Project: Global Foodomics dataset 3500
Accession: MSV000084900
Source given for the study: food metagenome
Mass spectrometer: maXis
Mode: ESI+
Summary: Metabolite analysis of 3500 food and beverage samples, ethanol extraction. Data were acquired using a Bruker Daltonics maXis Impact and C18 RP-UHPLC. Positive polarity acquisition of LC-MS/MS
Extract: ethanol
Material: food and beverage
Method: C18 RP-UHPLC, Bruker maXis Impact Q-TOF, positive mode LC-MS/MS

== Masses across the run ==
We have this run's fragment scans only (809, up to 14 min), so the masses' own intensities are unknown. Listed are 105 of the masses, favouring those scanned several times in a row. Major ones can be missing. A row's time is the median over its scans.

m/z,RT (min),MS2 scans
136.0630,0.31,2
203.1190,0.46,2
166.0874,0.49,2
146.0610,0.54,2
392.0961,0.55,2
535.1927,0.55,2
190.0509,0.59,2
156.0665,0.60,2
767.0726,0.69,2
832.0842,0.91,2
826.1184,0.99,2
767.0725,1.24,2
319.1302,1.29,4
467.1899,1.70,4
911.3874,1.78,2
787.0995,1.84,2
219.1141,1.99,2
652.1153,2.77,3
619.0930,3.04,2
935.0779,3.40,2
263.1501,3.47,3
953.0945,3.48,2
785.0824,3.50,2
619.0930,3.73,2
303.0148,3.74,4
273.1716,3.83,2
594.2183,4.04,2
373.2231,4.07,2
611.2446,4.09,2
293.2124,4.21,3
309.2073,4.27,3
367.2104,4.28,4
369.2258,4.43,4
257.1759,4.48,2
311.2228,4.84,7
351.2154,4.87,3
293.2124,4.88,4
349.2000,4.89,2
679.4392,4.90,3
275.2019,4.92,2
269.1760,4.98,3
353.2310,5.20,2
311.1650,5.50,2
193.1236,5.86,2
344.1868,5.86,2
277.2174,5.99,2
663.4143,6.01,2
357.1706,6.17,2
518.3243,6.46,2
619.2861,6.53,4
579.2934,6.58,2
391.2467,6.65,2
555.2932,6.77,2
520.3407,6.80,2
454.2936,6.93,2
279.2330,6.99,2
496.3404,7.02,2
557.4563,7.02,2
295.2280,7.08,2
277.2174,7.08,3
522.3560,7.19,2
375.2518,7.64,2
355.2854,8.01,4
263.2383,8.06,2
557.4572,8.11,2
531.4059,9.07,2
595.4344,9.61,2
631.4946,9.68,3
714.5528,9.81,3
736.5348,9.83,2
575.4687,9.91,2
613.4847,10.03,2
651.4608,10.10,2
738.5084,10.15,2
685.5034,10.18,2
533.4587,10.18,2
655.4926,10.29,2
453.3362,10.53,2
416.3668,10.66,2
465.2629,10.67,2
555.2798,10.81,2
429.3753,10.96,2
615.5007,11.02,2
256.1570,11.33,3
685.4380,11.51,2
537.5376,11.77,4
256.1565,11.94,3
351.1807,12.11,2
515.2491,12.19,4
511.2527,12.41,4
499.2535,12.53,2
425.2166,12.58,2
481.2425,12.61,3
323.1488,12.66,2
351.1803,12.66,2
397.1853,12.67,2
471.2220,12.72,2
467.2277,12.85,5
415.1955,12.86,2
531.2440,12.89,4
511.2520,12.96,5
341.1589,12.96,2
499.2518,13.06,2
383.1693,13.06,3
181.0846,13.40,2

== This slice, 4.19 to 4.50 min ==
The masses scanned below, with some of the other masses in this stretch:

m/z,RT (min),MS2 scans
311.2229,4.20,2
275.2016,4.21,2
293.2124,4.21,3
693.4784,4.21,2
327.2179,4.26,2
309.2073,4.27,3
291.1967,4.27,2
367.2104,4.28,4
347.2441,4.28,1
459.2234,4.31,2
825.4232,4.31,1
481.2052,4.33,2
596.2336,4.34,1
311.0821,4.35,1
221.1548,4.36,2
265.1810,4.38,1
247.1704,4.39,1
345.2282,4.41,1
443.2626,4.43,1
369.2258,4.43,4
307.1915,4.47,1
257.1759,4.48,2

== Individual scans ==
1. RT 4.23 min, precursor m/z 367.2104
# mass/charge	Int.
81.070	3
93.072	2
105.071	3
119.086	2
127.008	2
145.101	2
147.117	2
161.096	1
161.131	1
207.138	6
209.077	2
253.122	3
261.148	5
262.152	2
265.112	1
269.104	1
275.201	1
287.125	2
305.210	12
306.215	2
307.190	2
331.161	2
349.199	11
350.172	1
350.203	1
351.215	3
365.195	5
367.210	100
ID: Tentative composition C18H32NaO6+.
Peaks: m/z 367.210 C18H32NaO6+ precursor; m/z 307.190 C16H28NaO4+ loss of C2H4O2; m/z 305.210 C17H30NaO3+ loss of CH2O3; m/z 261.148 C14H22NaO3+; m/z 207.138 C11H20NaO2+; m/z 161.096 C9H14NaO+; m/z 147.117 C11H15+; m/z 119.086 C9H11+; m/z 105.071 C8H9+; m/z 81.070 C6H9+

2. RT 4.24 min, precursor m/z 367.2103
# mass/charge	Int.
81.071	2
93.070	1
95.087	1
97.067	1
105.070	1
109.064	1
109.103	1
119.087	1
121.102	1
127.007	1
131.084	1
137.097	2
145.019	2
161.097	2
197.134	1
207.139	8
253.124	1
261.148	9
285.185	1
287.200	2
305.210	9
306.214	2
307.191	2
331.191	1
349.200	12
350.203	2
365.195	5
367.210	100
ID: Tentative composition C18H32NaO6+.
Peaks: m/z 367.210 C18H32NaO6+ precursor; m/z 349.200 C18H30NaO5+ loss of H2O; m/z 307.191 C16H28NaO4+ loss of C2H4O2; m/z 305.210 C17H30NaO3+ loss of CH2O3; m/z 287.200 C17H28NaO2+ loss of CH4O4; m/z 261.148 C14H22NaO3+; m/z 207.139 C13H19O2+; m/z 197.134 C15H17+; m/z 161.097 C11H13O+; m/z 137.097 C9H13O+; m/z 121.102 C9H13+; m/z 119.087 C9H11+; m/z 109.103 C8H13+; m/z 109.064 C5H10NaO+; m/z 105.070 C8H9+; m/z 97.067 C6H9O+; m/z 95.087 C7H11+; m/z 93.070 C7H9+; m/z 81.071 C6H9+

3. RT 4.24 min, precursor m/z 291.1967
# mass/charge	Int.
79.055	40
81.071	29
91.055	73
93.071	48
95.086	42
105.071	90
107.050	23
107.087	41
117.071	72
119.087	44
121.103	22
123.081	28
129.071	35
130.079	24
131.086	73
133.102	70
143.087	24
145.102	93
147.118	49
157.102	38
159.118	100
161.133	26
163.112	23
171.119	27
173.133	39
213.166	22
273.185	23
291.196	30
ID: Composition C18H27O3+; not identified further.
Peaks: m/z 291.196 C18H27O3+ precursor; m/z 213.166 C16H21+ loss of C2H6O3; m/z 173.133 C13H17+; m/z 161.133 C12H17+; m/z 159.118 C12H15+; m/z 157.102 C12H13+; m/z 147.118 C11H15+; m/z 145.102 C11H13+; m/z 143.087 C11H11+; m/z 133.102 C10H13+; m/z 131.086 C10H11+; m/z 130.079 C10H10+•; m/z 129.071 C10H9+; m/z 121.103 C9H13+; m/z 119.087 C9H11+; m/z 117.071 C9H9+; m/z 107.087 C8H11+; m/z 107.050 C7H7O+; m/z 105.071 C8H9+; m/z 95.086 C7H11+; m/z 93.071 C7H9+; m/z 91.055 C7H7+; m/z 81.071 C6H9+; m/z 79.055 C6H7+
Ranked candidates for C18H26O3 [M+H]+: Ecklonialactone A, CCC1OC(=O)CCCCC=CCC=CC2C1CC1OC12: 0.05; CC=CC1CC2OC2C1C=CCC=CCCCCC(=O)O: 0.04; CCC1OC2C3CC1C2C=CCC=CCCCCC(=O)O3: 0.03; other: 0.88

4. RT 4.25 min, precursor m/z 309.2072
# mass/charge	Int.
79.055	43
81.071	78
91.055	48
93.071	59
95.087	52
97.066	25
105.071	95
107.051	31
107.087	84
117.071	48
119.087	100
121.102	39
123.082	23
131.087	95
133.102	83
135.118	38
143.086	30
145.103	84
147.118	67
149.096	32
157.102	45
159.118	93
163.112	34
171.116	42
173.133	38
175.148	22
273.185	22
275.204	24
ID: Composition C18H29O4+; not identified further.
Peaks: m/z 273.185 C18H25O2+ loss of 2 H2O; m/z 163.112 C11H15O+; m/z 159.118 C12H15+; m/z 157.102 C12H13+; m/z 147.118 C11H15+; m/z 145.103 C11H13+; m/z 143.086 C11H11+; m/z 135.118 C10H15+; m/z 133.102 C10H13+; m/z 131.087 C10H11+; m/z 121.102 C9H13+; m/z 119.087 C9H11+; m/z 117.071 C9H9+; m/z 107.087 C8H11+; m/z 107.051 C7H7O+; m/z 105.071 C8H9+; m/z 97.066 C6H9O+; m/z 95.087 C7H11+; m/z 93.071 C7H9+; m/z 91.055 C7H7+; m/z 81.071 C6H9+; m/z 79.055 C6H7+

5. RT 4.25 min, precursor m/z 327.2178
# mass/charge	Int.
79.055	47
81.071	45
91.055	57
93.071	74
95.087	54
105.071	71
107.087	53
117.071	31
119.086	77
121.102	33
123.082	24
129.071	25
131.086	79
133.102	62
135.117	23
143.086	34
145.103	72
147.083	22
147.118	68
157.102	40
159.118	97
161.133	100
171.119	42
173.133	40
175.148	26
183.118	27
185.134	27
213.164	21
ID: Likely formula C18H30O5 ([M+H]+, ion C18H31O5+).
Peaks: m/z 175.148 C13H19+; m/z 173.133 C13H17+; m/z 171.119 C13H15+; m/z 161.133 C12H17+; m/z 159.118 C12H15+; m/z 157.102 C12H13+; m/z 147.118 C11H15+; m/z 147.083 C10H11O+; m/z 145.103 C11H13+; m/z 143.086 C11H11+; m/z 135.117 C10H15+; m/z 133.102 C10H13+; m/z 131.086 C10H11+; m/z 129.071 C10H9+; m/z 121.102 C9H13+; m/z 119.086 C9H11+; m/z 117.071 C9H9+; m/z 107.087 C8H11+; m/z 105.071 C8H9+; m/z 95.087 C7H11+; m/z 93.071 C7H9+; m/z 91.055 C7H7+; m/z 81.071 C6H9+; m/z 79.055 C6H7+
Ranked candidates for C18H30O5 [M+H]+: CC1C(O)C=C2CCCCC2C1CCC(O)CC(O)CC(=O)O: 0.25; 3,5-dihydroxy-12-(6-methyloxan-2-yl)dodeca-6,9-dienoic acid, CC1CCCC(CCC=CCC=CC(O)CC(O)CC(=O)O)O1: 0.10; other: 0.65

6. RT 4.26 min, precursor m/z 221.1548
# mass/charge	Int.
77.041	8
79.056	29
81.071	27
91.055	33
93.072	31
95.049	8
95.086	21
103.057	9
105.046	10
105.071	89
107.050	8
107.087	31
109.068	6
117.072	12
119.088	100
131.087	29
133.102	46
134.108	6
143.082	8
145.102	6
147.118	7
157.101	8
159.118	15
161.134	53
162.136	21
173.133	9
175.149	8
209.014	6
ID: Composition C14H21O2+; not identified further.
Peaks: m/z 175.149 C13H19+ loss of CH2O2; m/z 173.133 C13H17+ loss of CH4O2; m/z 161.134 C12H17+ loss of C2H4O2; m/z 159.118 C12H15+ loss of C2H6O2; m/z 147.118 C11H15+ loss of C3H6O2; m/z 145.102 C11H13+ loss of C3H8O2; m/z 133.102 C10H13+ loss of C4H8O2; m/z 131.087 C10H11+ loss of C4H10O2; m/z 119.088 C9H11+; m/z 117.072 C9H9+; m/z 107.087 C8H11+; m/z 107.050 C7H7O+; m/z 105.071 C8H9+; m/z 95.086 C7H11+; m/z 93.072 C7H9+; m/z 91.055 C7H7+; m/z 81.071 C6H9+; m/z 79.056 C6H7+

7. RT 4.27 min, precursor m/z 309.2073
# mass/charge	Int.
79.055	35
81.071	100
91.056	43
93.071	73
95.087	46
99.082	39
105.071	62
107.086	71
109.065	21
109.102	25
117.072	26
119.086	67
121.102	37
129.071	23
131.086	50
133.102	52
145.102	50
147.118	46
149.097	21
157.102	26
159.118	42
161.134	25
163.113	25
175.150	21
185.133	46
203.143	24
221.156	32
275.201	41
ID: Elutes with scan 5, and the two masses fit one molecule, C18H30O5, as [M+H]+ there and [M+H-H2O]+ here. The ion is then C18H29O4+.
Peaks: m/z 221.156 C14H21O2+ loss of C4H8O2; m/z 175.150 C13H19+; m/z 163.113 C11H15O+; m/z 161.134 C12H17+; m/z 159.118 C12H15+; m/z 157.102 C12H13+; m/z 149.097 C10H13O+; m/z 147.118 C11H15+; m/z 145.102 C11H13+; m/z 133.102 C10H13+; m/z 131.086 C10H11+; m/z 129.071 C10H9+; m/z 121.102 C9H13+; m/z 119.086 C9H11+; m/z 109.102 C8H13+; m/z 109.065 C7H9O+; m/z 107.086 C8H11+; m/z 105.071 C8H9+; m/z 99.082 C6H11O+; m/z 95.087 C7H11+; m/z 93.071 C7H9+; m/z 81.071 C6H9+; m/z 79.055 C6H7+

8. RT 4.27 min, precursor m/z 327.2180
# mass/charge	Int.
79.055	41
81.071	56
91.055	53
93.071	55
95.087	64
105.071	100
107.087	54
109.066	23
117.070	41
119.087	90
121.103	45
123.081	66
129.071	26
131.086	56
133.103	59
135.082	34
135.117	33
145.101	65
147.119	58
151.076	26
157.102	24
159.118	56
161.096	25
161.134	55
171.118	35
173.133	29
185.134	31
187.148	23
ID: Likely formula C18H30O5 ([M+H]+, ion C18H31O5+).
Peaks: m/z 171.118 C13H15+; m/z 161.134 C12H17+; m/z 159.118 C12H15+; m/z 157.102 C12H13+; m/z 151.076 C9H11O2+; m/z 147.119 C11H15+; m/z 145.101 C11H13+; m/z 135.117 C10H15+; m/z 135.082 C9H11O+; m/z 133.103 C10H13+; m/z 131.086 C10H11+; m/z 129.071 C10H9+; m/z 121.103 C9H13+; m/z 119.087 C9H11+; m/z 117.070 C9H9+; m/z 109.066 C7H9O+; m/z 107.087 C8H11+; m/z 105.071 C8H9+; m/z 95.087 C7H11+; m/z 93.071 C7H9+; m/z 91.055 C7H7+; m/z 81.071 C6H9+; m/z 79.055 C6H7+

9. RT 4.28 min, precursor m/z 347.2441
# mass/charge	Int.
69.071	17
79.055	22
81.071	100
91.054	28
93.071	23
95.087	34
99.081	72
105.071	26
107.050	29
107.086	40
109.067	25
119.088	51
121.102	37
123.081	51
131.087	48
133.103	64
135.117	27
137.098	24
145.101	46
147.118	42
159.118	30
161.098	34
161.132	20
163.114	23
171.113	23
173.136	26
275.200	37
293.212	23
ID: Likely formula C18H34O6 ([M+H]+, ion C18H35O6+).
Peaks: m/z 293.212 C18H29O3+ loss of 3 H2O; m/z 163.114 C11H15O+; m/z 161.098 C11H13O+; m/z 159.118 C12H15+; m/z 147.118 C11H15+; m/z 145.101 C11H13+; m/z 137.098 C9H13O+; m/z 135.117 C10H15+; m/z 133.103 C10H13+; m/z 131.087 C10H11+; m/z 121.102 C9H13+; m/z 107.086 C8H11+; m/z 107.050 C7H7O+; m/z 105.071 C8H9+; m/z 99.081 C6H11O+; m/z 95.087 C7H11+; m/z 93.071 C7H9+; m/z 81.071 C6H9+; m/z 79.055 C6H7+; m/z 69.071 C5H9+

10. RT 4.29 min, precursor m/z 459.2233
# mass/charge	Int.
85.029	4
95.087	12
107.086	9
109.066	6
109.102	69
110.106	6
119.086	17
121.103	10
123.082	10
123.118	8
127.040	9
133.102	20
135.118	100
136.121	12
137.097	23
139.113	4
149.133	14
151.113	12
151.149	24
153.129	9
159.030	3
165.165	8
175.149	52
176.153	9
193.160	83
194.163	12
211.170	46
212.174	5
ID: Tentatively CC1=CC(=O)CC(C)(C)C1CCC(C)OC1OC(COC(=O)CC(=O)O)C(O)C(O)C1O or a related isomer (C22H34O10, [M+H]+).
Peaks: m/z 211.170 C13H23O2+; m/z 193.160 C13H21O+; m/z 175.149 C13H19+; m/z 165.165 C12H21+; m/z 153.129 C10H17O+; m/z 151.149 C11H19+; m/z 151.113 C10H15O+; m/z 149.133 C11H17+; m/z 137.097 C9H13O+; m/z 135.118 C10H15+; m/z 133.102 C10H13+; m/z 127.040 C6H7O3+; m/z 123.118 C9H15+; m/z 121.103 C9H13+; m/z 119.086 C9H11+; m/z 109.102 C8H13+; m/z 109.066 C7H9O+; m/z 107.086 C8H11+; m/z 95.087 C7H11+

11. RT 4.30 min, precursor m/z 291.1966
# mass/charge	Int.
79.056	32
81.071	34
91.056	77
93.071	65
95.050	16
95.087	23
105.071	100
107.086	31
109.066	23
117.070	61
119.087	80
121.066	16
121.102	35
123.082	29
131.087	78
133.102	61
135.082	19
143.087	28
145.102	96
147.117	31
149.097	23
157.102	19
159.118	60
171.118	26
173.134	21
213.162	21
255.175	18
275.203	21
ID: Appears at about the same time as scan 5, and together they fit one molecule, C18H30O5, as [M+H]+ there and [M+H-2H2O]+ here. So this ion is probably C18H27O3+.
Peaks: m/z 255.175 C18H23O+ loss of 2 H2O; m/z 173.134 C13H17+; m/z 171.118 C13H15+; m/z 159.118 C12H15+; m/z 157.102 C12H13+; m/z 149.097 C10H13O+; m/z 147.117 C11H15+; m/z 145.102 C11H13+; m/z 143.087 C11H11+; m/z 135.082 C9H11O+; m/z 133.102 C10H13+; m/z 131.087 C10H11+; m/z 121.102 C9H13+; m/z 121.066 C8H9O+; m/z 119.087 C9H11+; m/z 117.070 C9H9+; m/z 109.066 C7H9O+; m/z 107.086 C8H11+; m/z 105.071 C8H9+; m/z 95.087 C7H11+; m/z 95.050 C6H7O+; m/z 93.071 C7H9+; m/z 91.056 C7H7+; m/z 81.071 C6H9+; m/z 79.056 C6H7+
Ranked candidates for C18H26O3 [M+H]+: CCC=CC=C1C(=O)C=CC1CCCCCCCC(=O)O: 0.22; other: 0.78

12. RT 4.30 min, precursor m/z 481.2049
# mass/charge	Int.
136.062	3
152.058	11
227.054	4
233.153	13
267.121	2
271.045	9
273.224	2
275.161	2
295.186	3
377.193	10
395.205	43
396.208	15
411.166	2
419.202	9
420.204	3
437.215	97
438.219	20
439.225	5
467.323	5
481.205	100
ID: Elutes with scan 10, and the two masses fit one molecule, C22H34O10, as [M+H]+ there and [M+Na]+ here. The ion is then C22H34NaO10+.

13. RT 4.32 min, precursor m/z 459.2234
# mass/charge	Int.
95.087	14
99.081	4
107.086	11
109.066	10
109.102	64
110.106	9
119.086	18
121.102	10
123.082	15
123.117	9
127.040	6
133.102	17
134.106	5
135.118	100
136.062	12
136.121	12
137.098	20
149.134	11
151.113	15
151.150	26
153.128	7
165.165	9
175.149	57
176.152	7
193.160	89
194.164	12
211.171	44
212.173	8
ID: Tentatively CC1=CC(=O)CC(C)(C)C1CCC(C)OC1OC(COC(=O)CC(=O)O)C(O)C(O)C1O or a related isomer (C22H34O10, [M+H]+). Likely class: Fatty Acyls.
Peaks: m/z 211.171 C13H23O2+; m/z 193.160 C13H21O+; m/z 175.149 C13H19+; m/z 165.165 C12H21+; m/z 151.150 C11H19+; m/z 151.113 C10H15O+; m/z 149.134 C11H17+; m/z 137.098 C9H13O+; m/z 135.118 C10H15+; m/z 133.102 C10H13+; m/z 127.040 C6H7O3+; m/z 123.117 C9H15+; m/z 121.102 C9H13+; m/z 119.086 C9H11+; m/z 109.102 C8H13+; m/z 109.066 C7H9O+; m/z 107.086 C8H11+; m/z 99.081 C6H11O+; m/z 95.087 C7H11+

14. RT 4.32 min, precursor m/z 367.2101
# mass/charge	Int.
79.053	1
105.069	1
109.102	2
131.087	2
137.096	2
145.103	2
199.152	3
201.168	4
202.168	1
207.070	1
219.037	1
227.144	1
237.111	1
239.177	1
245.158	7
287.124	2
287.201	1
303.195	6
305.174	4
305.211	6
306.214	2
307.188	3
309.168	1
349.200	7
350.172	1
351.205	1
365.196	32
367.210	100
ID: Tentative composition C18H32NaO6+.

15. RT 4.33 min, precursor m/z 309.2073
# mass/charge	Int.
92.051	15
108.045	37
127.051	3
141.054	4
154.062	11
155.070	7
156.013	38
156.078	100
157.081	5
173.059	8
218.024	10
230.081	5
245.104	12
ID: Comes out with scan 5, and the two masses fit one molecule, C18H30O5, as [M+H]+ there and [M+H-H2O]+ here. That would make the ion C18H29O4+.

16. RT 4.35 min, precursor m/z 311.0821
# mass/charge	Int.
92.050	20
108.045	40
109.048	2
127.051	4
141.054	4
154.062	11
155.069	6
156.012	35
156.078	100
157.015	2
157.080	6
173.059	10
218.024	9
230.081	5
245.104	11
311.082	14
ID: [M+H]+ of C12H14N4O4S, probably Sulfadimethoxine, COc1cc(NS(=O)(=O)c2ccc(N)cc2)nc(OC)n1.
Peaks: m/z 311.082 C12H15N4O4S+ precursor; m/z 245.104 C12H13N4O2+ loss of H2O2S; m/z 218.024 C6H8N3O4S+ (piece *S(=O)(=O)Nc1cc(OC)nc(OC)n1); m/z 156.078 C6H10N3O2+ (piece *Nc1cc(OC)nc(OC)n1); m/z 156.012 C6H6NO2S+ (piece *S(=O)(=O)c1ccc(N)cc1); m/z 154.062 C6H8N3O2+ (piece *Nc1cc(OC)nc(OC)n1); m/z 127.051 C5H7N2O2+; m/z 108.045 C6H6NO+; m/z 92.050 C6H6N+ (piece *c1ccc(N)cc1)
Ranked candidates for C12H14N4O4S [M+H]+: Sulfadimethoxine, COc1cc(NS(=O)(=O)c2ccc(N)cc2)nc(OC)n1: 0.79; sulphamoprine, COc1cc(OC)nc(NS(=O)(=O)c2ccc(N)cc2)n1: 0.09; Sulfadoxine, COc1ncnc(NS(=O)(=O)c2ccc(N)cc2)c1OC: 0.05; other: 0.07

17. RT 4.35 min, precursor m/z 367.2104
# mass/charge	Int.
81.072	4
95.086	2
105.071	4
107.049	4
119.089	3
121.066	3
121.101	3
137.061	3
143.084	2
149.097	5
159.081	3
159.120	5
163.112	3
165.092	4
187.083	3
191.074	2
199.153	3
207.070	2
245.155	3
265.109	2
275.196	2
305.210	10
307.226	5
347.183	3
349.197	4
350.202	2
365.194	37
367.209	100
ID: By mass alone: 121.101 C9H13+, 121.066 C8H9O+, 105.071 C8H9+, 95.086 C7H11+. Formula: undetermined. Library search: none.

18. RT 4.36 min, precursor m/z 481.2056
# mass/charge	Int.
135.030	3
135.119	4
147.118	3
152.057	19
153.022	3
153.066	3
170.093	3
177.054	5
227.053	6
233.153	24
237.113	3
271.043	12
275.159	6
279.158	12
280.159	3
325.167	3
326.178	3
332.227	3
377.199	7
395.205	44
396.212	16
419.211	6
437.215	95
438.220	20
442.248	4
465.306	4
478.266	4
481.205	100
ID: Elutes with scan 10, and together they fit one molecule, C22H34O10, as [M+H]+ there and [M+Na]+ here. The ion is then C22H34NaO10+.
Peaks: m/z 481.205 C22H34NaO10+ precursor; m/z 437.215 C21H34NaO8+ loss of CO2; m/z 395.205 C19H32NaO7+ loss of C3H2O3; m/z 279.158 C14H24NaO4+; m/z 271.043 C9H12NaO8+; m/z 233.153 C13H22NaO2+; m/z 227.053 C8H12NaO6+; m/z 177.054 C8H10NaO3+

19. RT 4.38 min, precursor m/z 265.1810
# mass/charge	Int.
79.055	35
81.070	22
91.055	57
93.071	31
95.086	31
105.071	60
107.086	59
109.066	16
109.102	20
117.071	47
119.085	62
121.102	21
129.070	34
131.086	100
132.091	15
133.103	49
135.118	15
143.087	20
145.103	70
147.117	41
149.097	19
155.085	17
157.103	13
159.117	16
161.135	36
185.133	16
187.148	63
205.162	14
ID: Composition C16H25O3+; not identified further.
Peaks: m/z 185.133 C14H17+; m/z 149.097 C10H13O+; m/z 147.117 C11H15+; m/z 145.103 C11H13+; m/z 143.087 C11H11+; m/z 135.118 C10H15+; m/z 133.103 C10H13+; m/z 131.086 C10H11+; m/z 129.070 C10H9+; m/z 121.102 C9H13+; m/z 117.071 C9H9+; m/z 109.102 C8H13+; m/z 109.066 C7H9O+; m/z 107.086 C8H11+; m/z 105.071 C8H9+; m/z 95.086 C7H11+; m/z 93.071 C7H9+; m/z 91.055 C7H7+; m/z 81.070 C6H9+; m/z 79.055 C6H7+

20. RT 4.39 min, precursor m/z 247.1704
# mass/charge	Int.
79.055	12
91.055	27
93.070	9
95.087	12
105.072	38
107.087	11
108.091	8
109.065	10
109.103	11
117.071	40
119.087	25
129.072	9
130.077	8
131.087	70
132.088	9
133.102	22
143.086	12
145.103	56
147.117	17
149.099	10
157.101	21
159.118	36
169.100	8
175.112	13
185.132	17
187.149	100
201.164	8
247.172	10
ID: Composition C16H23O2+; not identified further.
Peaks: m/z 247.172 C16H23O2+ precursor; m/z 187.149 C14H19+ loss of C2H4O2; m/z 175.112 C12H15O+ loss of C4H8O; m/z 159.118 C12H15+ loss of C4H8O2; m/z 145.103 C11H13+; m/z 143.086 C11H11+; m/z 133.102 C10H13+; m/z 131.087 C10H11+; m/z 119.087 C9H11+; m/z 117.071 C9H9+; m/z 109.103 C8H13+; m/z 109.065 C7H9O+; m/z 107.087 C8H11+; m/z 95.087 C7H11+; m/z 93.070 C7H9+; m/z 91.055 C7H7+; m/z 79.055 C6H7+

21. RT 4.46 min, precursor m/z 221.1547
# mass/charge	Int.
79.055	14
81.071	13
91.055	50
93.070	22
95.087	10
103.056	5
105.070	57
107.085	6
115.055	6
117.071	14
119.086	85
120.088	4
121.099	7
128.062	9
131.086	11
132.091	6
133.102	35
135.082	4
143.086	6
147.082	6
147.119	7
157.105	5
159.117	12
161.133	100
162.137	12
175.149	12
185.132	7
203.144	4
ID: Likely formula C14H20O2 ([M+H]+, ion C14H21O2+).
Peaks: m/z 203.144 C14H19O+ loss of H2O; m/z 175.149 C13H19+ loss of CH2O2; m/z 161.133 C12H17+ loss of C2H4O2; m/z 159.117 C12H15+ loss of C2H6O2; m/z 147.119 C11H15+ loss of C3H6O2; m/z 147.082 C10H11O+ loss of C4H10O; m/z 143.086 C11H11+; m/z 135.082 C9H11O+ loss of C5H10O; m/z 133.102 C10H13+ loss of C4H8O2; m/z 131.086 C10H11+ loss of C4H10O2; m/z 119.086 C9H11+; m/z 117.071 C9H9+; m/z 115.055 C9H7+; m/z 107.085 C8H11+; m/z 105.070 C8H9+; m/z 103.056 C8H7+; m/z 95.087 C7H11+; m/z 93.070 C7H9+; m/z 91.055 C7H7+; m/z 81.071 C6H9+; m/z 79.055 C6H7+
Ranked candidates for C14H20O2 [M+H]+: C=C1CCC=C(C)CCC2CC(=O)OCC12: 0.11; C=C1CCCC2(C)CC3OC(=O)CC3CC12: 0.06; other: 0.83

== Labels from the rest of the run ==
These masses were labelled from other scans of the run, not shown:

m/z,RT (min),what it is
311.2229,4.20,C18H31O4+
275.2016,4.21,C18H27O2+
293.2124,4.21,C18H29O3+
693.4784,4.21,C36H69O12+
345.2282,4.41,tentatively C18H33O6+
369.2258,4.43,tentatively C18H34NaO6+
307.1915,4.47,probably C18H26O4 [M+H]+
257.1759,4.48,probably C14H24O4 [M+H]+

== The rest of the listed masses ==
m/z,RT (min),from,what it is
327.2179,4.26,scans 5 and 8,probably C18H30O5 [M+H]+
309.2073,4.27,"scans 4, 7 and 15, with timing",probably [M+H-H2O]+ of the molecule that gives 327.2179 (C18H30O5)
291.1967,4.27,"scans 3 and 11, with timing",probably [M+H-2H2O]+ of the molecule that gives 327.2179 (C18H30O5)
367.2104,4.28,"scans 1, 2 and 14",tentatively C18H32NaO6+
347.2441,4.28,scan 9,probably C18H34O6 [M+H]+
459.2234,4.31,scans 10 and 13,"tentatively CC1=CC(=O)CC(C)(C)C1CCC(C)OC1OC(COC(=O)CC(=O)O)C(O)C(O)C1O or an isomer, C22H34O10 [M+H]+"
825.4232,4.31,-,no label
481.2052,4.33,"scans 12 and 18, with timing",probably [M+Na]+ of the molecule that gives 459.2234 (C22H34O10)
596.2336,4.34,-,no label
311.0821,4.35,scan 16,"likely Sulfadimethoxine, C12H14N4O4S [M+H]+, often an added standard"
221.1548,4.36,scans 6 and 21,probably C14H20O2 [M+H]+
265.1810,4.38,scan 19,C16H25O3+
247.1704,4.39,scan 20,C16H23O2+
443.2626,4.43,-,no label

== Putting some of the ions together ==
- At 4.26 min, 3 masses probably come from one molecule, C18H30O5: 327.2179 [M+H]+, 309.2073 [M+H-H2O]+ and 291.1967 [M+H-2H2O]+.
- At 4.31 min, 2 masses probably come from one molecule, tentatively CC1=CC(=O)CC(C)(C)C1CCC(C)OC1OC(COC(=O)CC(=O)O)C(O)C(O)C1O or an isomer (C22H34O10): 459.2234 [M+H]+ and 481.2052 [M+Na]+.